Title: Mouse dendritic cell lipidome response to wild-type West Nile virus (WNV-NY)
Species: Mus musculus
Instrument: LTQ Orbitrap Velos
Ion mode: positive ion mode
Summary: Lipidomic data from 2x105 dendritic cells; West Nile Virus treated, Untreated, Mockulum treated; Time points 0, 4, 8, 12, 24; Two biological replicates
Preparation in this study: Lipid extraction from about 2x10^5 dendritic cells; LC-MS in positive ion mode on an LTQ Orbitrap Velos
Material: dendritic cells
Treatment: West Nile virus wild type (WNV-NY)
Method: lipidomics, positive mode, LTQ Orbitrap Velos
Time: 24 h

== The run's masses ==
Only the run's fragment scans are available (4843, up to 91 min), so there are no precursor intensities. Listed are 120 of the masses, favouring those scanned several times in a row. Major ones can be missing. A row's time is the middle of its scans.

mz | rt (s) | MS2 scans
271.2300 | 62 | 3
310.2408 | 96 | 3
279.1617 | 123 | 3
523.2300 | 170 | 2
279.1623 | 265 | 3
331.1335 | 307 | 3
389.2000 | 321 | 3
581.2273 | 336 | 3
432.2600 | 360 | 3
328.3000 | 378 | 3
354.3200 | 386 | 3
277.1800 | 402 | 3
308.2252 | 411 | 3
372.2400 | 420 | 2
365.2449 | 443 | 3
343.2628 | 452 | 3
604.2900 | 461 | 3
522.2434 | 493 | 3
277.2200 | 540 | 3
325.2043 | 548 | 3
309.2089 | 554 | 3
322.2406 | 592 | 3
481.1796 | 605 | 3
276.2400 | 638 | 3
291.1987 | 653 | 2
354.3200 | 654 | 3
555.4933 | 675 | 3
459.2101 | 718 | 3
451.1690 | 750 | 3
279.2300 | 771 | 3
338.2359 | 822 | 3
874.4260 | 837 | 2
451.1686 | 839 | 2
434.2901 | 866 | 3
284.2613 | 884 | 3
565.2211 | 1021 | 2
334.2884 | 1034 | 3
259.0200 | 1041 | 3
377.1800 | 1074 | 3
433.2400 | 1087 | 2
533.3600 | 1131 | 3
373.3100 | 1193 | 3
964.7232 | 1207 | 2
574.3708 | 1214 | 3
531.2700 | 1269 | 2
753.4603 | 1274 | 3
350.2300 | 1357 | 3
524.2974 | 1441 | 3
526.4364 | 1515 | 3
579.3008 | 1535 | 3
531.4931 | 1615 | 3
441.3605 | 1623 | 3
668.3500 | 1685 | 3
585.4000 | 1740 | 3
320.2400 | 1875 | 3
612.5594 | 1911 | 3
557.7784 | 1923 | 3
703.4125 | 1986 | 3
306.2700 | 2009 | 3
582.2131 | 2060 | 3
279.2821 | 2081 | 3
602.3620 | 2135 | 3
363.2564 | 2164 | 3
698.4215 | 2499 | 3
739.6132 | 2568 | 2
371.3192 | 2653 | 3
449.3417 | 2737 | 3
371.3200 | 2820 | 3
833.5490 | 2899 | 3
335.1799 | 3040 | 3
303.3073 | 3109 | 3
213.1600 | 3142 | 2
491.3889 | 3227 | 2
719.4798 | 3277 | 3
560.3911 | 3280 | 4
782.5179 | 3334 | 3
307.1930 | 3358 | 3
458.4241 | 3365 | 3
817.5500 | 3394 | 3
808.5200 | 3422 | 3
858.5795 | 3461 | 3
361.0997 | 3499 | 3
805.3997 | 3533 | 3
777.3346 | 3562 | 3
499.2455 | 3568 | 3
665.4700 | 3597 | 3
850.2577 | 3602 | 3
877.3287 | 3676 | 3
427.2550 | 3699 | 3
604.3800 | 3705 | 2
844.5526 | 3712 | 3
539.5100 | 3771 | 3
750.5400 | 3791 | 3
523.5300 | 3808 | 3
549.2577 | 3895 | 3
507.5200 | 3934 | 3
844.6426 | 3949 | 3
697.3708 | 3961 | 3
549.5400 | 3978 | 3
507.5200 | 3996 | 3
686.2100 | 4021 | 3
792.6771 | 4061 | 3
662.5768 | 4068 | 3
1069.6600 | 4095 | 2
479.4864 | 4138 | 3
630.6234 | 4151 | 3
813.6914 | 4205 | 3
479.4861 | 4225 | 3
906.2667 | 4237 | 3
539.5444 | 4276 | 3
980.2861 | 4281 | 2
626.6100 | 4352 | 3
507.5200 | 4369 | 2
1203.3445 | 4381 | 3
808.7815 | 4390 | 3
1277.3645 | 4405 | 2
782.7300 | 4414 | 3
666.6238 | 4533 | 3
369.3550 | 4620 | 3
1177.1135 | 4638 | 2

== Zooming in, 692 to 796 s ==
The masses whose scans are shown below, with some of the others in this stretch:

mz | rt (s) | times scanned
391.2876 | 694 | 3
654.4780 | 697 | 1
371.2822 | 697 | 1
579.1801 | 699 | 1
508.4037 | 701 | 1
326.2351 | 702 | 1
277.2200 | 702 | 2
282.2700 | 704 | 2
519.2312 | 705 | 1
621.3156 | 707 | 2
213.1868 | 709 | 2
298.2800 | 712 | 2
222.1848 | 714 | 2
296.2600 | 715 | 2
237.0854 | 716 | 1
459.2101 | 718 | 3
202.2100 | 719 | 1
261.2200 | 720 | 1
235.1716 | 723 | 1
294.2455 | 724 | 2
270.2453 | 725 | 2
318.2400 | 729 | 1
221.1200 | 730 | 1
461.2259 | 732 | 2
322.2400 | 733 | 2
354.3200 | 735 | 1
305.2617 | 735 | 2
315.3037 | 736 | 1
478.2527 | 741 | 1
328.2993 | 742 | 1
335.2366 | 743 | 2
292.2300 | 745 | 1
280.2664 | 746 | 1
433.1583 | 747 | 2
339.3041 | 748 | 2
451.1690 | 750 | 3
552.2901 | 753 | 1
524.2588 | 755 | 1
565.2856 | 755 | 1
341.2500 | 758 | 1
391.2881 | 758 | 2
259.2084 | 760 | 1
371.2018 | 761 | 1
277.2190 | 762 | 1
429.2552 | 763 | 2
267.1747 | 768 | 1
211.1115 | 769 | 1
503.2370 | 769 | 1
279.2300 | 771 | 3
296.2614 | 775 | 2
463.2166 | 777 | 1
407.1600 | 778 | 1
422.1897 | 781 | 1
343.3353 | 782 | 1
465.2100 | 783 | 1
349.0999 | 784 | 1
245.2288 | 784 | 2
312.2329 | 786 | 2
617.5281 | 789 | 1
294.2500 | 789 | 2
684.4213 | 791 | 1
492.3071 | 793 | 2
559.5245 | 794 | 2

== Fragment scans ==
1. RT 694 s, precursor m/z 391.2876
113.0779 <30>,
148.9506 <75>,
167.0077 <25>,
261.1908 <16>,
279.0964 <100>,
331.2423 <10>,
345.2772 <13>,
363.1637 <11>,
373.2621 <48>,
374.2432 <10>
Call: Ion formula probably C24H39O4+. Some main peaks are unassigned, so the spectrum may be mixed.

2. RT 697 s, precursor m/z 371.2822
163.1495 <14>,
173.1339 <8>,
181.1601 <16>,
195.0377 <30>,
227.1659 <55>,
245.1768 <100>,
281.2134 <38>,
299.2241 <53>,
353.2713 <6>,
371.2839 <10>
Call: Ion C21H39O5+; neutral C21H38O5, RDBE 3; structure open.
Peak assignments:
- m/z 163.1495 C12H19+
- m/z 173.1339 C13H17+
- m/z 181.1601 C12H21O+
- m/z 227.1659 C13H23O3+
- m/z 245.1768 C13H25O4+
- m/z 281.2134 C17H29O3+ loss of C4H10O2
- m/z 299.2241 C17H31O4+ loss of C4H8O
- m/z 353.2713 C21H37O4+ loss of H2O
- m/z 371.2839 C21H39O5+ precursor

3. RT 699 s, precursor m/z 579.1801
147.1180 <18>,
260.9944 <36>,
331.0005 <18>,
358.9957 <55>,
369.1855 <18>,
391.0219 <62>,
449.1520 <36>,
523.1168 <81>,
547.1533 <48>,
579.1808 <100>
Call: Precursor loses CH4O to 547.1533, C4H8 to 523.1168. By mass alone: 147.1180 C11H15+. Formula candidates: C29H33NaO9P+, score 0.13; C24H37O12P2+, score 0.13.

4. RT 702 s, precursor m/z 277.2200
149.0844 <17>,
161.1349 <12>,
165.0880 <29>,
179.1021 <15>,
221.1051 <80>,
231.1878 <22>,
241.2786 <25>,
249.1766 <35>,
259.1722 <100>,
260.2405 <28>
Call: Ion formula probably C18H29O2+. This scan alone may not settle the call. Some main peaks are unassigned, so the spectrum may be mixed.

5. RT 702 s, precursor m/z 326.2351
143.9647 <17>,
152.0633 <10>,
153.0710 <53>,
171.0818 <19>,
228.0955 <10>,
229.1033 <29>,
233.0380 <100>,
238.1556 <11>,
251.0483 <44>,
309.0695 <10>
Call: Ion formula probably C18H32NO4+. This scan alone may not settle the call.

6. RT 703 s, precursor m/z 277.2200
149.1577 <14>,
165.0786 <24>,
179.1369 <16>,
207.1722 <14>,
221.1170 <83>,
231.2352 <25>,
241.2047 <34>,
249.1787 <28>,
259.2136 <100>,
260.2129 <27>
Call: Ion formula probably C18H29O2+. This scan alone may not settle the call. Some main peaks are unassigned, so the spectrum may be mixed.

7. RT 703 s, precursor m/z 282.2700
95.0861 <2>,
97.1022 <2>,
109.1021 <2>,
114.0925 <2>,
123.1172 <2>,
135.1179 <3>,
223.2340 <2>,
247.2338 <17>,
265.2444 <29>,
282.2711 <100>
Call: Precursor loses NH3 to 265.2444.

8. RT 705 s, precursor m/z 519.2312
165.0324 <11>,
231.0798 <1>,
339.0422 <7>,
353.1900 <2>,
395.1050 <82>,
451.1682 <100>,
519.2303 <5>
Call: Ion formula probably C24H41O8P2+. (p = 0.56).
Ranked candidates for C24H40O8P2 [M+H]+:
- CC1(C)COP(=O)(Oc2cc(C(C)(C)C)c(OP3(=O)OCC(C)(C)CO3)cc2C(C)(C)C)OC1 (in silico) 0.15
- none of these 0.85
Peak assignments:
- m/z 165.0324 C5H10O4P+
- m/z 339.0422 C11H17O8P2+
- m/z 395.1050 C15H25O8P2+
- m/z 451.1682 C19H33O8P2+ loss of C5H8
- m/z 519.2303 C24H41O8P2+ precursor

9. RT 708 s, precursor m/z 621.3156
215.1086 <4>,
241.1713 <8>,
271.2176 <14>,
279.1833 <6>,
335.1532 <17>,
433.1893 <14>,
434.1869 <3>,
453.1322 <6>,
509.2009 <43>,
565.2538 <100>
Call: Likely formula C33H50O7P2 ([M+H]+, ion C33H51O7P2+). (p = 0.89). Likely class: Benzene and substituted derivatives. This scan alone may not settle the call.
Ranked candidates for C33H50O7P2 [M+H]+:
- CC(C)(C)c1ccc(OP2OCC3(CO2)COP(=O)(Oc2ccc(C(C)(C)C)cc2C(C)(C)C)OC3)c(C(C)(C)C)c1 0.29
- CC(C)(C)c1ccc(OP2(=O)OCC3(CO2)COP(=O)(c2ccc(C(C)(C)C)cc2C(C)(C)C)OC3)c(C(C)(C)C)c1 (in silico) 0.03
- none of these 0.68
Peak assignments:
- m/z 565.2538 C29H43O7P2+ loss of C4H8

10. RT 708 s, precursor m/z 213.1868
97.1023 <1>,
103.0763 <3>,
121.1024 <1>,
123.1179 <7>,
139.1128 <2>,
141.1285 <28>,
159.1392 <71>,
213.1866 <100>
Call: Composition C13H25O2+; not identified further. (p = 0.97). Likely class: Fatty Acyls.
Peak assignments:
- m/z 103.0763 C5H11O2+
- m/z 123.1179 C9H15+ loss of C4H10O2
- m/z 141.1285 C9H17O+ loss of C4H8O
- m/z 159.1392 C9H19O2+ loss of C4H6
- m/z 213.1866 C13H25O2+ precursor

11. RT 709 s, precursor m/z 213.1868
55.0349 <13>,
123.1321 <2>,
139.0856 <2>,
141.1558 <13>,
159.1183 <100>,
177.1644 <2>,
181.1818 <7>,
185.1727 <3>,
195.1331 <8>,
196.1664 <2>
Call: Composition C13H25O2+; not identified further. This scan alone may not settle the call. Some main peaks are unassigned, so the spectrum may be mixed.

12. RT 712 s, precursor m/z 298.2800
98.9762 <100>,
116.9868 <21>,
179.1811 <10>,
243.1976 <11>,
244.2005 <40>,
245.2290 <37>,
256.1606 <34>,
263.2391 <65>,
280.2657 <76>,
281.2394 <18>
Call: Unknown.

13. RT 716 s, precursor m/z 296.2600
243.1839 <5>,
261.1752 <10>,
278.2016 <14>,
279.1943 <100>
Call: Composition C18H34NO2+; not identified further. This scan alone may not settle the call. Some main peaks are unassigned, so the spectrum may be mixed.

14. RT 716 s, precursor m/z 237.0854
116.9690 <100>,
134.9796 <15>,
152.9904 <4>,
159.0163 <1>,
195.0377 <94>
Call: Reads as calcium adduct ion (CaC8H21O3S+). (p = 0.93)

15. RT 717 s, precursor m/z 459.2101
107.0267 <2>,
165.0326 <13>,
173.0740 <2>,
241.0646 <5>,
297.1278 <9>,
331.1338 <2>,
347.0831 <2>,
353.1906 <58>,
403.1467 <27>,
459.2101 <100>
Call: Precursor loses C4H8 to 403.1467. Formula candidates: C22H37O6P2+, score 0.44.

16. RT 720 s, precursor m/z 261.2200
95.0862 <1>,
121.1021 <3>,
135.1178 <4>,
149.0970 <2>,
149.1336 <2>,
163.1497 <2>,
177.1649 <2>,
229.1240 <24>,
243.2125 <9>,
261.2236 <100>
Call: By mass alone: 95.0862 C7H11+.

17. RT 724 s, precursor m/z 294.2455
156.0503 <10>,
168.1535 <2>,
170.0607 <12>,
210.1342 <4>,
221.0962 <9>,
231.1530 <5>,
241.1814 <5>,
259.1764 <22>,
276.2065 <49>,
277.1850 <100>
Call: Composition C18H32NO2+; not identified further. This scan alone may not settle the call. Some main peaks are unassigned, so the spectrum may be mixed.

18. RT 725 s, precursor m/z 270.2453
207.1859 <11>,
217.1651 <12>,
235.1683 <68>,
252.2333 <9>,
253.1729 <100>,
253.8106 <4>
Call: Composition C16H32NO2+; not identified further. This scan alone may not settle the call. Some main peaks are unassigned, so the spectrum may be mixed.

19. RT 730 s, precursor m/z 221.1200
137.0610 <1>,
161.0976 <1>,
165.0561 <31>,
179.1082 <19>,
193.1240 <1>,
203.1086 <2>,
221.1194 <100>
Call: Likely formula C13H16O3 ([M+H]+, ion C13H17O3+). (p = 0.80).
Peak assignments:
- m/z 165.0561 C9H9O3+ loss of C4H8
- m/z 179.1082 C11H15O2+ loss of C2H2O
- m/z 193.1240 C12H17O2+ loss of CO
- m/z 203.1086 C13H15O2+ loss of H2O
- m/z 221.1194 C13H17O3+ precursor

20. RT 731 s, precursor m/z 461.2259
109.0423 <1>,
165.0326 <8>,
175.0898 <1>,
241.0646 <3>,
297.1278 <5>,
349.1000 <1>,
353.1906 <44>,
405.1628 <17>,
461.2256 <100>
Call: Precursor loses C4H8 to 405.1628. Formula candidates: C22H39O6P2+, score 0.41.

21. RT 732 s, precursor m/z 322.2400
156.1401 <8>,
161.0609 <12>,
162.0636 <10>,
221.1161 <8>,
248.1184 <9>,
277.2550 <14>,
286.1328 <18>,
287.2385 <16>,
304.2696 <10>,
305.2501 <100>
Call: Composition C19H32NO3+; not identified further. This scan alone may not settle the call.

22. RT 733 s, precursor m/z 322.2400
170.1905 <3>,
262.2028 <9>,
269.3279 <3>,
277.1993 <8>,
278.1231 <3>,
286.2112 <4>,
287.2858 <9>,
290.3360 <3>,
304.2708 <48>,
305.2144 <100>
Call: Composition C19H32NO3+; not identified further. (p = 0.98).
Peak assignments:
- m/z 305.2144 C19H29O3+ loss of NH3

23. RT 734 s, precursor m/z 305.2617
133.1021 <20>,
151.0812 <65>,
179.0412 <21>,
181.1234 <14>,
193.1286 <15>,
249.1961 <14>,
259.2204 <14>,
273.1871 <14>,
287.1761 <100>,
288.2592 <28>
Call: Precursor loses C2H6O to 259.2204.

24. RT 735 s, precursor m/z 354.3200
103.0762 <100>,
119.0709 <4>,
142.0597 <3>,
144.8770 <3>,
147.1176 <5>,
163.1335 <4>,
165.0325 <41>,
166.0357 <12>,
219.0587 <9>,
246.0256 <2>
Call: By mass alone: 147.1176 C11H15+, 103.0762 C5H11O2+.

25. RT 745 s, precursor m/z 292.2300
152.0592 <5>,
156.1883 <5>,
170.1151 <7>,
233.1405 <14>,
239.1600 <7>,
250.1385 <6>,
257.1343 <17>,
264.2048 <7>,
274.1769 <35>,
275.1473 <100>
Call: Ion formula probably C18H30NO2+. Some main peaks are unassigned, so the spectrum may be mixed.

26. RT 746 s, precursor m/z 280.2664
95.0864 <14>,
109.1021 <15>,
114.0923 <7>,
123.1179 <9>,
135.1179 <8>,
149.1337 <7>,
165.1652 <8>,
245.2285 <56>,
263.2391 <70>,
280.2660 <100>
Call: Likely formula C18H33NO ([M+H]+, ion C18H34NO+). (p = 0.88). Likely class: Fatty Acyls.
Peak assignments:
- m/z 95.0864 C7H11+
- m/z 109.1021 C8H13+
- m/z 114.0923 C6H12NO+
- m/z 123.1179 C9H15+
- m/z 135.1179 C10H15+
- m/z 149.1337 C11H17+
- m/z 165.1652 C12H21+
- m/z 245.2285 C18H29+ loss of H2O + NH3
- m/z 263.2391 C18H31O+ loss of NH3
- m/z 280.2660 C18H34NO+ precursor

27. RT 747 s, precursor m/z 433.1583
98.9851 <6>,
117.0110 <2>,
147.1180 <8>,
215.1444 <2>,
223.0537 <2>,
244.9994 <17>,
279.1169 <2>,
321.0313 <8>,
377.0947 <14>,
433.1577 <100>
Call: Precursor loses C4H8 to 377.0947. By mass alone: 147.1180 C11H15+.

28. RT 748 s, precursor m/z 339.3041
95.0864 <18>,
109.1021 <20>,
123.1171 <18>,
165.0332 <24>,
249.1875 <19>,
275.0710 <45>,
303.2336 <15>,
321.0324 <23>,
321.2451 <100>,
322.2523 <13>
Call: By mass alone: 109.1021 C8H13+, 95.0864 C7H11+.

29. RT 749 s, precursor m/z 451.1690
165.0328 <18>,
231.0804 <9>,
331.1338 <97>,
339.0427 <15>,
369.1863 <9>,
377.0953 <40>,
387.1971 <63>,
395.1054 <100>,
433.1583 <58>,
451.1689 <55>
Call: Precursor loses H2O to 433.1583, C4H8 to 395.1054. Formula candidates: C19H33O8P2+, score 0.34.

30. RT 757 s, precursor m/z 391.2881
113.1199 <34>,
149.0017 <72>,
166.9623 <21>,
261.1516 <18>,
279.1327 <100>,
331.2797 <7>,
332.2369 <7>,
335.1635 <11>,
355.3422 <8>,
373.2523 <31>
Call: Composition C24H39O4+; not identified further. This scan alone may not settle the call. Some main peaks are unassigned, so the spectrum may be mixed.

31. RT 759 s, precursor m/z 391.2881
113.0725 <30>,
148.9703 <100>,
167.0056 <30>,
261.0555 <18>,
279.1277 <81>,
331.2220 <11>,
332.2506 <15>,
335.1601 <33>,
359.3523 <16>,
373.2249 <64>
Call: Composition C24H39O4+; not identified further. This scan alone may not settle the call. Some main peaks are unassigned, so the spectrum may be mixed.

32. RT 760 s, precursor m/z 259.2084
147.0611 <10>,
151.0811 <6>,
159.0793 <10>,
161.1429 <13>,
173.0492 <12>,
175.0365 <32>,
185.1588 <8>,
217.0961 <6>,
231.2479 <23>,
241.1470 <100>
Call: Ion formula probably C18H27O+. This scan alone may not settle the call. Some main peaks are unassigned, so the spectrum may be mixed.

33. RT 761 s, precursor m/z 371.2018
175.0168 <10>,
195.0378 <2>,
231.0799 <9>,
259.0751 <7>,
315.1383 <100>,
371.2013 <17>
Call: Precursor loses C4H8 to 315.1383. Formula candidates: C19H32O5P+, score 0.19.

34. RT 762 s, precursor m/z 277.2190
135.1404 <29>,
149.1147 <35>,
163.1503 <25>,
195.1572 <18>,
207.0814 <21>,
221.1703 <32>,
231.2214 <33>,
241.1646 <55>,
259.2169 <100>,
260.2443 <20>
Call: Ion formula probably C18H29O2+. This scan alone may not settle the call. Some main peaks are unassigned, so the spectrum may be mixed.

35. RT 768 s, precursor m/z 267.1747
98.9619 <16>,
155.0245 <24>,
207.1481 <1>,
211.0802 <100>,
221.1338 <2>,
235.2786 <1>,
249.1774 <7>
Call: Ion formula probably C12H28O4P+. This scan alone may not settle the call. Some main peaks are unassigned, so the spectrum may be mixed.

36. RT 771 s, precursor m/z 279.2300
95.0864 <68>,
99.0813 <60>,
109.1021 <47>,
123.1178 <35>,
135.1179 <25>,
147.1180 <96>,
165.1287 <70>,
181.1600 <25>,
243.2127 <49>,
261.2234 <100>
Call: By mass alone: 99.0813 C6H11O+.

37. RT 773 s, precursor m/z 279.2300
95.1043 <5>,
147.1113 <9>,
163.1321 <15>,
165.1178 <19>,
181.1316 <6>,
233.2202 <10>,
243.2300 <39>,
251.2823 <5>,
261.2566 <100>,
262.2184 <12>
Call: Ion formula probably C13H31N2O4+. This scan alone may not settle the call. Some main peaks are unassigned, so the spectrum may be mixed.

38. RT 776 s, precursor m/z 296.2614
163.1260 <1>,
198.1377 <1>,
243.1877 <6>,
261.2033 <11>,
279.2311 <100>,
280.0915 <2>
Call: Ion formula probably C18H34NO2+.

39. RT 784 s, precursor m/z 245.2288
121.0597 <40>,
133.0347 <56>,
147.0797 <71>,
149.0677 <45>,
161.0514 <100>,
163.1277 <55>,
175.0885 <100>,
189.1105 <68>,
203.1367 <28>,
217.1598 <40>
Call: Composition C18H29+; not identified further. This scan alone may not settle the call. Some main peaks are unassigned, so the spectrum may be mixed.

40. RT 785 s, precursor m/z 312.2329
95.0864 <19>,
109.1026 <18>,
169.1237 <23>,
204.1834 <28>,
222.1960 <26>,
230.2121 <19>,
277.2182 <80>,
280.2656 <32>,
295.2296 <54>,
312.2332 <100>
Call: By mass alone: 109.1026 C8H13+, 95.0864 C7H11+.

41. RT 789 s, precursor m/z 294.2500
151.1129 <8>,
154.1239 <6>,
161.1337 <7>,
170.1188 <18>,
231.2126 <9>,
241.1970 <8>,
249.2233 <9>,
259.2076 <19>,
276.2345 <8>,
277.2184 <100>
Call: No annotation.

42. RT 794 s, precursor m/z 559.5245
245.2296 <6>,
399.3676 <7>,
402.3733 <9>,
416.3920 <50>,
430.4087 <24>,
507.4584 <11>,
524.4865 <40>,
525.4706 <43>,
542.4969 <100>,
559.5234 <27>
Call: Ion formula probably C36H67N2O2+. (p = 0.81).
Peak assignments:
- m/z 416.3920 C28H50NO+
- m/z 430.4087 C29H52NO+
- m/z 524.4865 C36H62NO+ loss of H2O + NH3
- m/z 542.4969 C36H64NO2+ loss of NH3
- m/z 559.5234 C36H67N2O2+ precursor

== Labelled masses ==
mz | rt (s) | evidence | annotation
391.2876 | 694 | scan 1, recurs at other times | tentatively C24H39O4+ (the spectrum may be mixed) (perhaps background, or a peak's tail)
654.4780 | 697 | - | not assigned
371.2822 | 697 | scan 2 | C21H39O5+
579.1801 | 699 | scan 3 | not assigned
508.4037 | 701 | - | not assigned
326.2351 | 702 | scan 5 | tentatively C18H32NO4+
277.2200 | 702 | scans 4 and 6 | tentatively C18H29O2+ (the spectrum may be mixed)
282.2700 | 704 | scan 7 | not assigned
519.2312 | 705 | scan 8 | tentatively C24H41O8P2+
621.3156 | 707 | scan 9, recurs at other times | probably C33H50O7P2 [M+H]+ (perhaps background, or a peak's tail)
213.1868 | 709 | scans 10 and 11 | C13H25O2+
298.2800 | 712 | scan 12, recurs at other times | not assigned (perhaps background, or a peak's tail)
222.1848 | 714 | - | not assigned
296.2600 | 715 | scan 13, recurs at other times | probably C18H34NO2+ (the spectrum may be mixed) (perhaps background, or a peak's tail)
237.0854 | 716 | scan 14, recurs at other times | probably a calcium adduct ion (perhaps background, or a peak's tail)
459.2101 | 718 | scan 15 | not assigned
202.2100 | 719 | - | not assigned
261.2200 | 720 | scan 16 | not assigned
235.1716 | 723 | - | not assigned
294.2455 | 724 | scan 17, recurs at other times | probably C18H32NO2+ (the spectrum may be mixed) (perhaps background, or a peak's tail)
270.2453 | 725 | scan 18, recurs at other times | probably C16H32NO2+ (the spectrum may be mixed) (perhaps background, or a peak's tail)
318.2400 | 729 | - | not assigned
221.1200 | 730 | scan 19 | probably C13H16O3 [M+H]+
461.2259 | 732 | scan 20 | not assigned
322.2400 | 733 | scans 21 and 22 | probably C19H32NO3+
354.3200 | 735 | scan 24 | not assigned
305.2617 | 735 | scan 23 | not assigned
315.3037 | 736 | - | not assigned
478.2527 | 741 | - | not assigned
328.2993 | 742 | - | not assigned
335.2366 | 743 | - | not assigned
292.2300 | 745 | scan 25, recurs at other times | tentatively C18H30NO2+ (the spectrum may be mixed) (perhaps background, or a peak's tail)
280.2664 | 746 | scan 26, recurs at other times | probably C18H33NO [M+H]+ (perhaps background, or a peak's tail)
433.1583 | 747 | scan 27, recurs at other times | not assigned (perhaps background, or a peak's tail)
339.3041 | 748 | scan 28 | not assigned
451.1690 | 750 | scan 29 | not assigned
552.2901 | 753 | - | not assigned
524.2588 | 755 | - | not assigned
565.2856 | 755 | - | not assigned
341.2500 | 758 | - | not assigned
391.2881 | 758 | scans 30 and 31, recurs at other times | probably C24H39O4+ (the spectrum may be mixed) (perhaps background, or a peak's tail)
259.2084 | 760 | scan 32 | tentatively C18H27O+ (the spectrum may be mixed)
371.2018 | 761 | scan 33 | not assigned
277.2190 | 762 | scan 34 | tentatively C18H29O2+ (the spectrum may be mixed)
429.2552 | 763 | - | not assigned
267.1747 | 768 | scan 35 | tentatively C12H28O4P+ (the spectrum may be mixed)
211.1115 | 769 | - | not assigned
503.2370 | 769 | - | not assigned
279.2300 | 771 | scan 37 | tentatively C13H31N2O4+ (the spectrum may be mixed)
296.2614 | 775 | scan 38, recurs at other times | tentatively C18H34NO2+ (perhaps background, or a peak's tail)
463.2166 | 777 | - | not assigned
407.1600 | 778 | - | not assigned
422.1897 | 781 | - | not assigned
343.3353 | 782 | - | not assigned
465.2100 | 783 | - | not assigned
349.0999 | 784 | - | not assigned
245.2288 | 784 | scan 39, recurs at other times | probably C18H29+ (the spectrum may be mixed) (perhaps background, or a peak's tail)
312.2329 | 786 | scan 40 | not assigned
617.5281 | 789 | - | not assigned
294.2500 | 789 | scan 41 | not assigned
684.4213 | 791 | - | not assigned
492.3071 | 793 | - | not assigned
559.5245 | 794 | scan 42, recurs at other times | tentatively C36H67N2O2+ (perhaps background, or a peak's tail)